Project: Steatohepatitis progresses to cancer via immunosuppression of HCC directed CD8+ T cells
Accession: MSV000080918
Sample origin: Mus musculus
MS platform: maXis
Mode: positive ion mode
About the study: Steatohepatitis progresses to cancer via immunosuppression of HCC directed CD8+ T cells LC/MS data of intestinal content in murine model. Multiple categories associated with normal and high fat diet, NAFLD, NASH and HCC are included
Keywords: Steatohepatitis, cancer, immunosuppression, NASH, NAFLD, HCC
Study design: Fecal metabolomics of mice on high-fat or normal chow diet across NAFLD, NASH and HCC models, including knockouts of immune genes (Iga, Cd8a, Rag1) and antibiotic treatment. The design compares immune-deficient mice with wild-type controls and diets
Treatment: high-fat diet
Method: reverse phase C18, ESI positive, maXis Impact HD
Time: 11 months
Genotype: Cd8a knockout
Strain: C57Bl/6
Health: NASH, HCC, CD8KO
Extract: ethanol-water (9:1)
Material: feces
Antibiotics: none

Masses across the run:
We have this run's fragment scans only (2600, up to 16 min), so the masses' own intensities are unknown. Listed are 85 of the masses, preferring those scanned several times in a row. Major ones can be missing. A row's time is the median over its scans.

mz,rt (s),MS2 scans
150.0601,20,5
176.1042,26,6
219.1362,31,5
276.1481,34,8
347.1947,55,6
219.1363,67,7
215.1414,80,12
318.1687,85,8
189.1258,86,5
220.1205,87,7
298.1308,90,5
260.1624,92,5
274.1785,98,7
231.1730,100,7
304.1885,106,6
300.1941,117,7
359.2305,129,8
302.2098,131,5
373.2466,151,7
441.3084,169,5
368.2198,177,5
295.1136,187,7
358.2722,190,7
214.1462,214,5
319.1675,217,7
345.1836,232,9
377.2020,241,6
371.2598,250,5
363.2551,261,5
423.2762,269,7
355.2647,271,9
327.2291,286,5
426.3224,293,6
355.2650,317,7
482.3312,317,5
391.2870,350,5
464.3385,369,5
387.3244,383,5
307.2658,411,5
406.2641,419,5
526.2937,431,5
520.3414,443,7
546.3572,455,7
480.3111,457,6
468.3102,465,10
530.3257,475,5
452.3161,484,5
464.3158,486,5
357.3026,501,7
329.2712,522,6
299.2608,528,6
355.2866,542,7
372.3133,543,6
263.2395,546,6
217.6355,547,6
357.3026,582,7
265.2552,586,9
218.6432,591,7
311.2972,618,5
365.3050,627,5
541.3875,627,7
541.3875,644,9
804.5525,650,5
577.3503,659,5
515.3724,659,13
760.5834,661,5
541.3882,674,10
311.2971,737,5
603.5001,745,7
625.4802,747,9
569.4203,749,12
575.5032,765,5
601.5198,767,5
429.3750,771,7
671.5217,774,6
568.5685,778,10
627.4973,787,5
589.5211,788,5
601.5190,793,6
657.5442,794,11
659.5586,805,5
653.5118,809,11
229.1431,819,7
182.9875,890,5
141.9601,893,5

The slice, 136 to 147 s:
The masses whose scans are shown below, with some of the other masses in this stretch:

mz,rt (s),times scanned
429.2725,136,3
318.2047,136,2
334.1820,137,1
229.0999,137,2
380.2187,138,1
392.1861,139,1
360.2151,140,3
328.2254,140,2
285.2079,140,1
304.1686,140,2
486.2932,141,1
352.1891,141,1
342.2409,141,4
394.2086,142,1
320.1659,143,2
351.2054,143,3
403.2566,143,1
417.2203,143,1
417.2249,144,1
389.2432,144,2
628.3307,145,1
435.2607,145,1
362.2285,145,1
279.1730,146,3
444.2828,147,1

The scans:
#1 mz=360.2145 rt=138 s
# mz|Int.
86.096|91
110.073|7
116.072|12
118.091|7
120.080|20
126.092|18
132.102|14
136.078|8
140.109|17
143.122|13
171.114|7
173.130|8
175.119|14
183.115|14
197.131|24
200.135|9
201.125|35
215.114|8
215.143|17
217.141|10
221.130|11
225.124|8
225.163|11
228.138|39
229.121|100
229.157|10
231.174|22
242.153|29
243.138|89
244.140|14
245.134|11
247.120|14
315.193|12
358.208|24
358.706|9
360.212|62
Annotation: Likely formula C16H29N3O6 ([M+H]+, ion C16H30N3O6+). Estimated probability 0.90.
Peak formulas, by exact mass:
- 315.193 C15H27N2O5+ (loss of CH3NO)
- 247.120 C11H19O6+
- 242.153 C11H20N3O3+
- 229.157 C11H21N2O3+
- 225.163 C12H21N2O2+
- 225.124 C11H17N2O3+
- 215.143 C15H19O+
- 201.125 C9H17N2O3+
- 197.131 C10H17N2O2+
- 183.115 C9H15N2O2+
- 173.130 C8H17N2O2+
- 171.114 C8H15N2O2+
- 140.109 C8H14NO+
- 136.078 C8H10NO+
- 132.102 C6H14NO2+
- 126.092 C7H12NO+
- 120.080 C8H10N+
- 116.072 C5H10NO2+
- 110.073 C5H8N3+
- 86.096 C5H12N+

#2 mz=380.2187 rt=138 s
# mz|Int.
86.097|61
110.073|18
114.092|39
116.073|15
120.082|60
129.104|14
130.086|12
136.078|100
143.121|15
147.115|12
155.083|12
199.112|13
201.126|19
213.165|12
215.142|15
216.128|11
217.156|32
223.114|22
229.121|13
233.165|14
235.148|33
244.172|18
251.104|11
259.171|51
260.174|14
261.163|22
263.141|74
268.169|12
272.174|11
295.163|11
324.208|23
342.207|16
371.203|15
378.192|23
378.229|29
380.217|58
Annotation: Ion formula probably C19H30N3O5+. This scan alone may not settle the call. Estimated probability 0.87.
Peak formulas, by exact mass:
- 380.217 C19H30N3O5+ precursor
- 342.207 C16H28N3O5+ (loss of C3H2)
- 263.141 C14H19N2O3+
- 261.163 C15H21N2O2+
- 259.171 C17H23O2+
- 251.104 C12H15N2O4+
- 244.172 C16H22NO+
- 233.165 C14H21N2O+
- 223.114 C16H15O+
- 217.156 C10H21N2O3+
- 213.165 C16H21+
- 201.126 C9H17N2O3+
- 199.112 C14H15O+
- 155.083 C7H11N2O2+
- 147.115 C6H15N2O2+
- 143.121 C7H15N2O+
- 136.078 C8H10NO+
- 130.086 C6H12NO2+
- 129.104 C6H13N2O+
- 120.082 C8H10N+
- 114.092 C6H12NO+
- 110.073 C5H8N3+
- 86.097 C5H12N+
Possible structures for C19H29N3O5 [M+H]+ (probability):
- Leu-Phe-Thr, CC(C)CC(N)C(=O)NC(Cc1ccccc1)C(=O)NC(C(=O)O)C(C)O, p=11%
- Ile-Phe-Thr, CCC(C)C(N)C(=O)NC(Cc1ccccc1)C(=O)NC(C(=O)O)C(C)O, p=6%
- Phe-Ile-Thr, CCC(C)C(NC(=O)C(N)Cc1ccccc1)C(=O)NC(C(=O)O)C(C)O, p=6%
- Leu-Thr-Phe, CC(C)CC(N)C(=O)NC(C(=O)NC(Cc1ccccc1)C(=O)O)C(C)O, p=4%
- not listed, p=73%

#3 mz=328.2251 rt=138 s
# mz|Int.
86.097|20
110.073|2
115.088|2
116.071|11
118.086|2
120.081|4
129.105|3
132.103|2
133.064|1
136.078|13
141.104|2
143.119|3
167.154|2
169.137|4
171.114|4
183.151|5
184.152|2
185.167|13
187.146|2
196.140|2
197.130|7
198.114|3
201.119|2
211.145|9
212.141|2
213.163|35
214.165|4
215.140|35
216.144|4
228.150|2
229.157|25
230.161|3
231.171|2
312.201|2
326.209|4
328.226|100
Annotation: Tentatively Ile-Pro-Val, CCC(C)C(N)C(=O)N1CCCC1C(=O)NC(C(=O)O)C(C)C or a related isomer (C16H29N3O4, [M+H]+). Estimated probability 0.51.
Peak formulas, by exact mass:
- 328.226 C16H30N3O4+ precursor
- 231.171 C11H23N2O3+ (loss of C5H7NO)
- 229.157 C11H21N2O3+ (loss of C5H9NO)
- 228.150 C14H18N3+
- 215.140 C10H19N2O3+
- 213.163 C11H21N2O2+
- 212.141 C10H18N3O2+
- 211.145 C11H19N2O2+
- 198.114 C10H16NO3+
- 197.130 C10H17N2O2+
- 187.146 C9H19N2O2+
- 185.167 C10H21N2O+
- 183.151 C10H19N2O+
- 171.114 C8H15N2O2+
- 167.154 C10H19N2+
- 143.119 C7H15N2O+
- 141.104 C7H13N2O+
- 136.078 C8H10NO+
- 132.103 C6H14NO2+
- 120.081 C8H10N+
- 118.086 C5H12NO2+
- 116.071 C5H10NO2+
- 115.088 C5H11N2O+
- 110.073 C5H8N3+
- 86.097 C5H12N+
Possible structures for C16H29N3O4 [M+H]+ (probability):
- Ile-Pro-Val, CCC(C)C(N)C(=O)N1CCCC1C(=O)NC(C(=O)O)C(C)C, p=14%
- Leu-Pro-Val, CC(C)CC(N)C(=O)N1CCCC1C(=O)NC(C(=O)O)C(C)C, p=6%
- Leu-Val-Pro, CC(C)CC(N)C(=O)NC(C(=O)N1CCCC1C(=O)O)C(C)C, p=3%
- not listed, p=77%

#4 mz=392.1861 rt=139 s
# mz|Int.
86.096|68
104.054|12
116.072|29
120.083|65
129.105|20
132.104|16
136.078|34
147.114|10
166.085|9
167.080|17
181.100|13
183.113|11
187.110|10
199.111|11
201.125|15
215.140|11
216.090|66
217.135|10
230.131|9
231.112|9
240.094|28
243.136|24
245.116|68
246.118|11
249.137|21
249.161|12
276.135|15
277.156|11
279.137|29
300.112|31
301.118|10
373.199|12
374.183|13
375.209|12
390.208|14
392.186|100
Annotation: Precursor loses C6H10O5 to 230.131. By mass alone: 132.104 C6H14NO2+, 116.072 C5H10NO2+, 86.096 C5H12N+. No formula scored well. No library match.

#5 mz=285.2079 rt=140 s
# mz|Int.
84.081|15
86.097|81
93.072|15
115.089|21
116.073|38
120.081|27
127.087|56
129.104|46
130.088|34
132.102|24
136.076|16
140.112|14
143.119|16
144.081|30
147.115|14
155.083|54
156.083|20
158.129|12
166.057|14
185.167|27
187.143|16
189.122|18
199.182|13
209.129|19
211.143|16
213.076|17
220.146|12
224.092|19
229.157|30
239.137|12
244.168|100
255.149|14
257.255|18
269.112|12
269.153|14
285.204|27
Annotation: By mass alone: 93.072 C7H9+, 86.097 C5H12N+, 84.081 C5H10N+. No formula scored well. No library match.

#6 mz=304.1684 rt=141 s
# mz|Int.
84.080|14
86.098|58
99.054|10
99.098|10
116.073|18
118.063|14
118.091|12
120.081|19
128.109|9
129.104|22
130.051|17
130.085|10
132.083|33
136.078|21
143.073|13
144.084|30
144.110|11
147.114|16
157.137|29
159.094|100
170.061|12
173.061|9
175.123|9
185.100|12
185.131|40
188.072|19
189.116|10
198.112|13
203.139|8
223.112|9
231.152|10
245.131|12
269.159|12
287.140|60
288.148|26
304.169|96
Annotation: Ion formula probably C16H22N3O3+. Estimated probability 0.56. Likely class: Carboxylic acids and derivatives.
Peak formulas, by exact mass:
- 304.169 C16H22N3O3+ precursor
- 287.140 C16H19N2O3+ (loss of NH3)
- 245.131 C14H17N2O2+ (loss of C2H5NO)
- 231.152 C14H19N2O+ (loss of C2H3NO2)
- 198.112 C10H16NO3+
- 188.072 C11H10NO2+
- 185.131 C9H17N2O2+
- 175.123 C11H15N2+
- 173.061 C11H9O2+
- 170.061 C11H8NO+
- 159.094 C10H11N2+
- 147.114 C6H15N2O2+
- 136.078 C8H10NO+
- 132.083 C9H10N+
- 130.051 C5H8NO3+
- 129.104 C6H13N2O+
- 128.109 C7H14NO+
- 120.081 C8H10N+
- 116.073 C5H10NO2+
- 86.098 C5H12N+
- 84.080 C5H10N+
Possible structures for C16H21N3O3 [M+H]+ (probability):
- tryptophylvaline, CC(C)C(NC(=O)C(N)Cc1c[nH]c2ccccc12)C(=O)O, p=11%
- COC(=O)C(C)(C)NC(=O)C(N)Cc1c[nH]c2ccccc12 (in silico), p=5%
- Val-trp, CC(C)C(N)C(=O)NC(Cc1c[nH]c2ccccc12)C(=O)O, p=5%
- not listed, p=79%

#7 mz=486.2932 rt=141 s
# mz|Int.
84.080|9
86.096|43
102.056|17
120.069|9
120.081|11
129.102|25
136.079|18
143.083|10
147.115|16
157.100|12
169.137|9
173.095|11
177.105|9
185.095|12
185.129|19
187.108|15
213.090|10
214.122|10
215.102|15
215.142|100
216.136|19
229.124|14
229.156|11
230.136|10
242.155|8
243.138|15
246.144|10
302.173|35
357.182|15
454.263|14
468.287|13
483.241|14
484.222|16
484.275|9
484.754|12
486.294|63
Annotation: Likely formula C22H39N5O7 ([M+H]+, ion C22H40N5O7+). Estimated probability 0.93. Likely class: Polypeptides. This scan alone may not settle the call.
Peak formulas, by exact mass:
- 486.294 C22H40N5O7+ precursor
- 468.287 C22H38N5O6+ (loss of H2O)
- 302.173 C13H24N3O5+
- 246.144 C10H20N3O4+
- 242.155 C16H20NO+
- 229.156 C11H21N2O3+
- 229.124 C15H17O2+
- 216.136 C9H18N3O3+
- 187.108 C8H15N2O3+
- 185.129 C9H17N2O2+
- 177.105 C10H13N2O+
- 173.095 C7H13N2O3+
- 147.115 C6H15N2O2+
- 143.083 C6H11N2O2+
- 129.102 C6H13N2O+
- 120.081 C8H10N+
- 102.056 C4H8NO2+
- 86.096 C5H12N+
- 84.080 C5H10N+
Possible structures for C22H39N5O7 [M+H]+ (probability):
- CC(C)CC(N)C(=O)NC(C)C(=O)NC(CO)C(=O)N1CCCC1C(=O)NC(C(=O)O)C(C)C (in silico), p=8%
- CC(C)CC(NC(=O)C(C)N)C(=O)NC(CO)C(=O)N1CCCC1C(=O)NC(C(=O)O)C(C)C (in silico), p=3%
- not listed, p=89%

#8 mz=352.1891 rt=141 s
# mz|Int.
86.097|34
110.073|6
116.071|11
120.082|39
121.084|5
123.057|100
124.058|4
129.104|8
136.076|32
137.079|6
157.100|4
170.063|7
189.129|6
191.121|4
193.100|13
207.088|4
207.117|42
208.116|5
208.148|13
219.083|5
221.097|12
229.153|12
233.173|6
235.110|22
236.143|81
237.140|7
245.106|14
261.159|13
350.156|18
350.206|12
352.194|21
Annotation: Ion formula probably C17H26N3O5+. Estimated probability 0.59.
Peak formulas, by exact mass:
- 261.159 C15H21N2O2+ (loss of C2H5NO3)
- 237.140 C16H17N2+
- 236.143 C12H18N3O2+
- 235.110 C12H15N2O3+
- 229.153 C11H21N2O3+
- 221.097 C16H13O+
- 219.083 C16H11O+
- 207.117 C16H15+
- 189.129 C13H17O+
- 157.100 C12H13+
- 136.076 C8H10NO+
- 129.104 C6H13N2O+
- 123.057 C6H7N2O+
- 120.082 C8H10N+
- 116.071 C5H10NO2+
- 110.073 C5H8N3+
- 86.097 C5H12N+

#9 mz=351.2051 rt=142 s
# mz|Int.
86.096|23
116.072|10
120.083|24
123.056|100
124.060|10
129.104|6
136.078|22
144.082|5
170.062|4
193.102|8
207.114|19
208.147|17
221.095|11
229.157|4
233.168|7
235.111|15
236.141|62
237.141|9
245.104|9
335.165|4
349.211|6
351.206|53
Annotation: Ion formula probably C17H27N4O4+. Estimated probability 0.54.
Peak formulas, by exact mass:
- 351.206 C17H27N4O4+ precursor
- 237.141 C16H17N2+
- 236.141 C12H18N3O2+
- 235.111 C12H15N2O3+
- 233.168 C14H21N2O+
- 229.157 C11H21N2O3+
- 221.095 C11H13N2O3+
- 207.114 C11H15N2O2+
- 193.102 C15H13+
- 170.062 C11H8NO+
- 144.082 C10H10N+
- 136.078 C8H10NO+
- 129.104 C6H13N2O+
- 123.056 C6H7N2O+
- 120.083 C8H10N+
- 116.072 C5H10NO2+
- 86.096 C5H12N+

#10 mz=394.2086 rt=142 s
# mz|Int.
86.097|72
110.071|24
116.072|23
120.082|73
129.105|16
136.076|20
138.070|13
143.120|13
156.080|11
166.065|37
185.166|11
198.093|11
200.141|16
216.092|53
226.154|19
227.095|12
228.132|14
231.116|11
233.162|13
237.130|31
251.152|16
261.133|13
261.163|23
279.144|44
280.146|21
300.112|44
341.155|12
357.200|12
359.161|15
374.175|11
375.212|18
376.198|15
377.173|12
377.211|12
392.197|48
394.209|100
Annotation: Ion formula probably C18H28N5O5+. This scan alone may not settle the call. Estimated probability 0.75.
Peak formulas, by exact mass:
- 394.209 C18H28N5O5+ precursor
- 376.198 C18H26N5O4+ (loss of H2O)
- 279.144 C13H19N4O3+
- 261.163 C15H21N2O2+
- 251.152 C12H19N4O2+
- 233.162 C9H21N4O3+
- 231.116 C13H15N2O2+
- 228.132 C5H18N5O5+
- 200.141 C9H18N3O2+
- 198.093 C13H12NO+
- 185.166 C10H21N2O+
- 166.065 C12H8N+
- 143.120 C7H15N2O+
- 136.076 C8H10NO+
- 129.105 C6H13N2O+
- 120.082 C8H10N+
- 116.072 C5H10NO2+
- 110.071 C5H8N3+
- 86.097 C5H12N+

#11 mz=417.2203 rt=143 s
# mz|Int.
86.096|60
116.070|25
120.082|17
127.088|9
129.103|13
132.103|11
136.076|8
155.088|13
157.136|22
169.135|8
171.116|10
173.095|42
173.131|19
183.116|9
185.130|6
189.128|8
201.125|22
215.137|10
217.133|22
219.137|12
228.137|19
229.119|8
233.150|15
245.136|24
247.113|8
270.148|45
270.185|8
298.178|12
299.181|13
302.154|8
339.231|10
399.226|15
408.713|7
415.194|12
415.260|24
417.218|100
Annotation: By mass alone: 116.070 C5H10NO2+, 86.096 C5H12N+. No formula scored well. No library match.

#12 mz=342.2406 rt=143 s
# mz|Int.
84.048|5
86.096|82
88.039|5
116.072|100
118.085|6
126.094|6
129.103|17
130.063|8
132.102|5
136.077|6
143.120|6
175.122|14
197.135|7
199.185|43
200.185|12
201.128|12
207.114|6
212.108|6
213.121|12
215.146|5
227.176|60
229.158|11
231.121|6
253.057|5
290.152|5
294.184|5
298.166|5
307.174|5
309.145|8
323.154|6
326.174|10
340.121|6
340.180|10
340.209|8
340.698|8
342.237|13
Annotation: Ion formula probably C17H32N3O4+. Estimated probability 0.56.
Peak formulas, by exact mass:
- 342.237 C17H32N3O4+ precursor
- 294.184 C15H24N3O3+
- 227.176 C12H23N2O2+
- 215.146 C15H19O+
- 201.128 C14H17O+
- 197.135 C15H17+
- 175.122 C11H15N2+
- 143.120 C7H15N2O+
- 136.077 C8H10NO+
- 132.102 C6H14NO2+
- 129.103 C6H13N2O+
- 126.094 C7H12NO+
- 116.072 C5H10NO2+
- 88.039 C3H6NO2+
- 86.096 C5H12N+
Possible structures for C17H31N3O4 [M+H]+ (probability):
- Leu-Ile-Pro, CCC(C)C(NC(=O)C(N)CC(C)C)C(=O)N1CCCC1C(=O)O, p=19%
- Ile-Ile-Pro, CCC(C)C(N)C(=O)NC(C(=O)N1CCCC1C(=O)O)C(C)CC, p=13%
- Ile-Leu-Pro, CCC(C)C(N)C(=O)NC(CC(C)C)C(=O)N1CCCC1C(=O)O, p=12%
- Leu-Leu-Pro, CC(C)CC(N)C(=O)NC(CC(C)C)C(=O)N1CCCC1C(=O)O, p=9%
- not listed, p=47%

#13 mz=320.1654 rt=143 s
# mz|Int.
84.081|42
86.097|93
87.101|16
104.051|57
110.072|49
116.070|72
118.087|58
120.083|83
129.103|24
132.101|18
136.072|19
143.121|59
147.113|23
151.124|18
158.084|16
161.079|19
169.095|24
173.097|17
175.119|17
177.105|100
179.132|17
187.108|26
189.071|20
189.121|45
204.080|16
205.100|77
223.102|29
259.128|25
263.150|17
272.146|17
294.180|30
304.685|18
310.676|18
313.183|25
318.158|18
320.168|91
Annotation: Likely formula C13H25N3O4S ([M+H]+, ion C13H26N3O4S+). Estimated probability 0.91.
Peak formulas, by exact mass:
- 320.168 C13H26N3O4S+ precursor
- 272.146 C12H22N3O2S+ (loss of CH4O2)
- 223.102 C9H19O4S+ (loss of C4H7N3)
- 204.080 C7H14N3O2S+
- 189.071 C7H13N2O2S+
- 187.108 C8H15N2O3+
- 173.097 C12H13O+
- 151.124 C9H15N2+
- 147.113 C6H15N2O2+
- 136.072 C3H10N3O3+
- 132.101 C6H14NO2+
- 129.103 C6H13N2O+
- 120.083 C8H10N+
- 118.087 C5H12NO2+
- 116.070 C5H10NO2+
- 110.072 C5H8N3+
- 104.051 C7H6N+
- 86.097 C5H12N+
- 84.081 C5H10N+

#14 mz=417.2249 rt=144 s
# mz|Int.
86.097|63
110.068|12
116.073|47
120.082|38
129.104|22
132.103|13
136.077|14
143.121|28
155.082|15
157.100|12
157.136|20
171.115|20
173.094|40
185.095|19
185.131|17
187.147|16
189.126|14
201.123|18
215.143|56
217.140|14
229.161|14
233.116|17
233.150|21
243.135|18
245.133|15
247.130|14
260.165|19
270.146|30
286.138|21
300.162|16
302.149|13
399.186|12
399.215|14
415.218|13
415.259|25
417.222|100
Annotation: Precursor loses H2O to 399.215. By mass alone: 116.073 C5H10NO2+, 86.097 C5H12N+. Candidate ion formulas, none certain: C19H33N2O8+, score 0.30. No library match.

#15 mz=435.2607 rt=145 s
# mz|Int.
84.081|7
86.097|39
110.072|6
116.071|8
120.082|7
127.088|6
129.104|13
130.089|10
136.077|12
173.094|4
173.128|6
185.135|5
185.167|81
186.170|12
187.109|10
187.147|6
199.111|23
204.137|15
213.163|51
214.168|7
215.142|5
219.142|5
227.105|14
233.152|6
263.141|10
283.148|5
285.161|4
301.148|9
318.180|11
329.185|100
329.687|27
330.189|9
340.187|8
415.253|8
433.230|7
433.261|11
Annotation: By mass alone: 116.071 C5H10NO2+, 86.097 C5H12N+, 84.081 C5H10N+. No formula scored well. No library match.

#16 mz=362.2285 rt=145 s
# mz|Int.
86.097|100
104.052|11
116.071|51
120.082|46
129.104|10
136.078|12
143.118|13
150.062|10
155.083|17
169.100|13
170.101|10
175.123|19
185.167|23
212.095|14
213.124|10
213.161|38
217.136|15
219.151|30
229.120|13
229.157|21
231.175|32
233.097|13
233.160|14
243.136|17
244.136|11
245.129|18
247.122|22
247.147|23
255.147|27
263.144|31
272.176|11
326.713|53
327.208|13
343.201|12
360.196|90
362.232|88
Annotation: By mass alone: 116.071 C5H10NO2+, 86.097 C5H12N+. No formula scored well. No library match.

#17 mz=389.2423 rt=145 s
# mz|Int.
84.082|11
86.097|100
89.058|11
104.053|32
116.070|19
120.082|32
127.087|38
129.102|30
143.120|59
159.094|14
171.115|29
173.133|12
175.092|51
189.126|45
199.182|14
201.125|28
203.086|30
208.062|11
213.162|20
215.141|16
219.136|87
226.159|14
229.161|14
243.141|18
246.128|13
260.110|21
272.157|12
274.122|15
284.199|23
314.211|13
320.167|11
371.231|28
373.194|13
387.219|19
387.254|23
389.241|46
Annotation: Likely formula C17H32N4O6 ([M+H]+, ion C17H33N4O6+). Estimated probability 0.75.
Peak formulas, by exact mass:
- 389.241 C17H33N4O6+ precursor
- 371.231 C17H31N4O5+ (loss of H2O)
- 314.211 C15H28N3O4+ (loss of C2H5NO2)
- 284.199 C14H26N3O3+
- 226.159 C16H20N+
- 219.136 C9H19N2O4+
- 215.141 C10H19N2O3+
- 213.162 C11H21N2O2+
- 208.062 C10H10NO4+
- 201.125 C9H17N2O3+
- 199.182 C11H23N2O+
- 173.133 C13H17+
- 171.115 C8H15N2O2+
- 159.094 C10H11N2+
- 143.120 C7H15N2O+
- 129.102 C6H13N2O+
- 127.087 C6H11N2O+
- 120.082 C8H10N+
- 86.097 C5H12N+
- 84.082 C5H10N+

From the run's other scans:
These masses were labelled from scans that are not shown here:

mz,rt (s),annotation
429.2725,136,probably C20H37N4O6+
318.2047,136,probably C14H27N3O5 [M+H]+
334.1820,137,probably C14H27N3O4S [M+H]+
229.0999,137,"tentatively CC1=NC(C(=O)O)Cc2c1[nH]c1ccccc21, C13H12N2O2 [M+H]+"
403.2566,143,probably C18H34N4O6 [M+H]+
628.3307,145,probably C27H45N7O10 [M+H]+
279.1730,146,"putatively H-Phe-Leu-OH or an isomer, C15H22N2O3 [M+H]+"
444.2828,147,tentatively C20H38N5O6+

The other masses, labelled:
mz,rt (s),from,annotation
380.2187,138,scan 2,tentatively C19H30N3O5+
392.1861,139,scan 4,not assigned
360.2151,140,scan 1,probably C16H29N3O6 [M+H]+
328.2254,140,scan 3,"tentatively Ile-Pro-Val or an isomer, C16H29N3O4 [M+H]+"
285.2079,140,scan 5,not assigned
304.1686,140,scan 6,tentatively C16H22N3O3+
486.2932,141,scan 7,probably C22H39N5O7 [M+H]+
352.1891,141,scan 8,tentatively C17H26N3O5+
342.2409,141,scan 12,tentatively C17H32N3O4+
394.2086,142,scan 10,tentatively C18H28N5O5+
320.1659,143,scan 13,probably C13H25N3O4S [M+H]+
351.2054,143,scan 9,tentatively C17H27N4O4+
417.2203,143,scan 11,not assigned
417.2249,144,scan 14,not assigned
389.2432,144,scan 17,probably C17H32N4O6 [M+H]+
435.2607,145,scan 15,not assigned
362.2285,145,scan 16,not assigned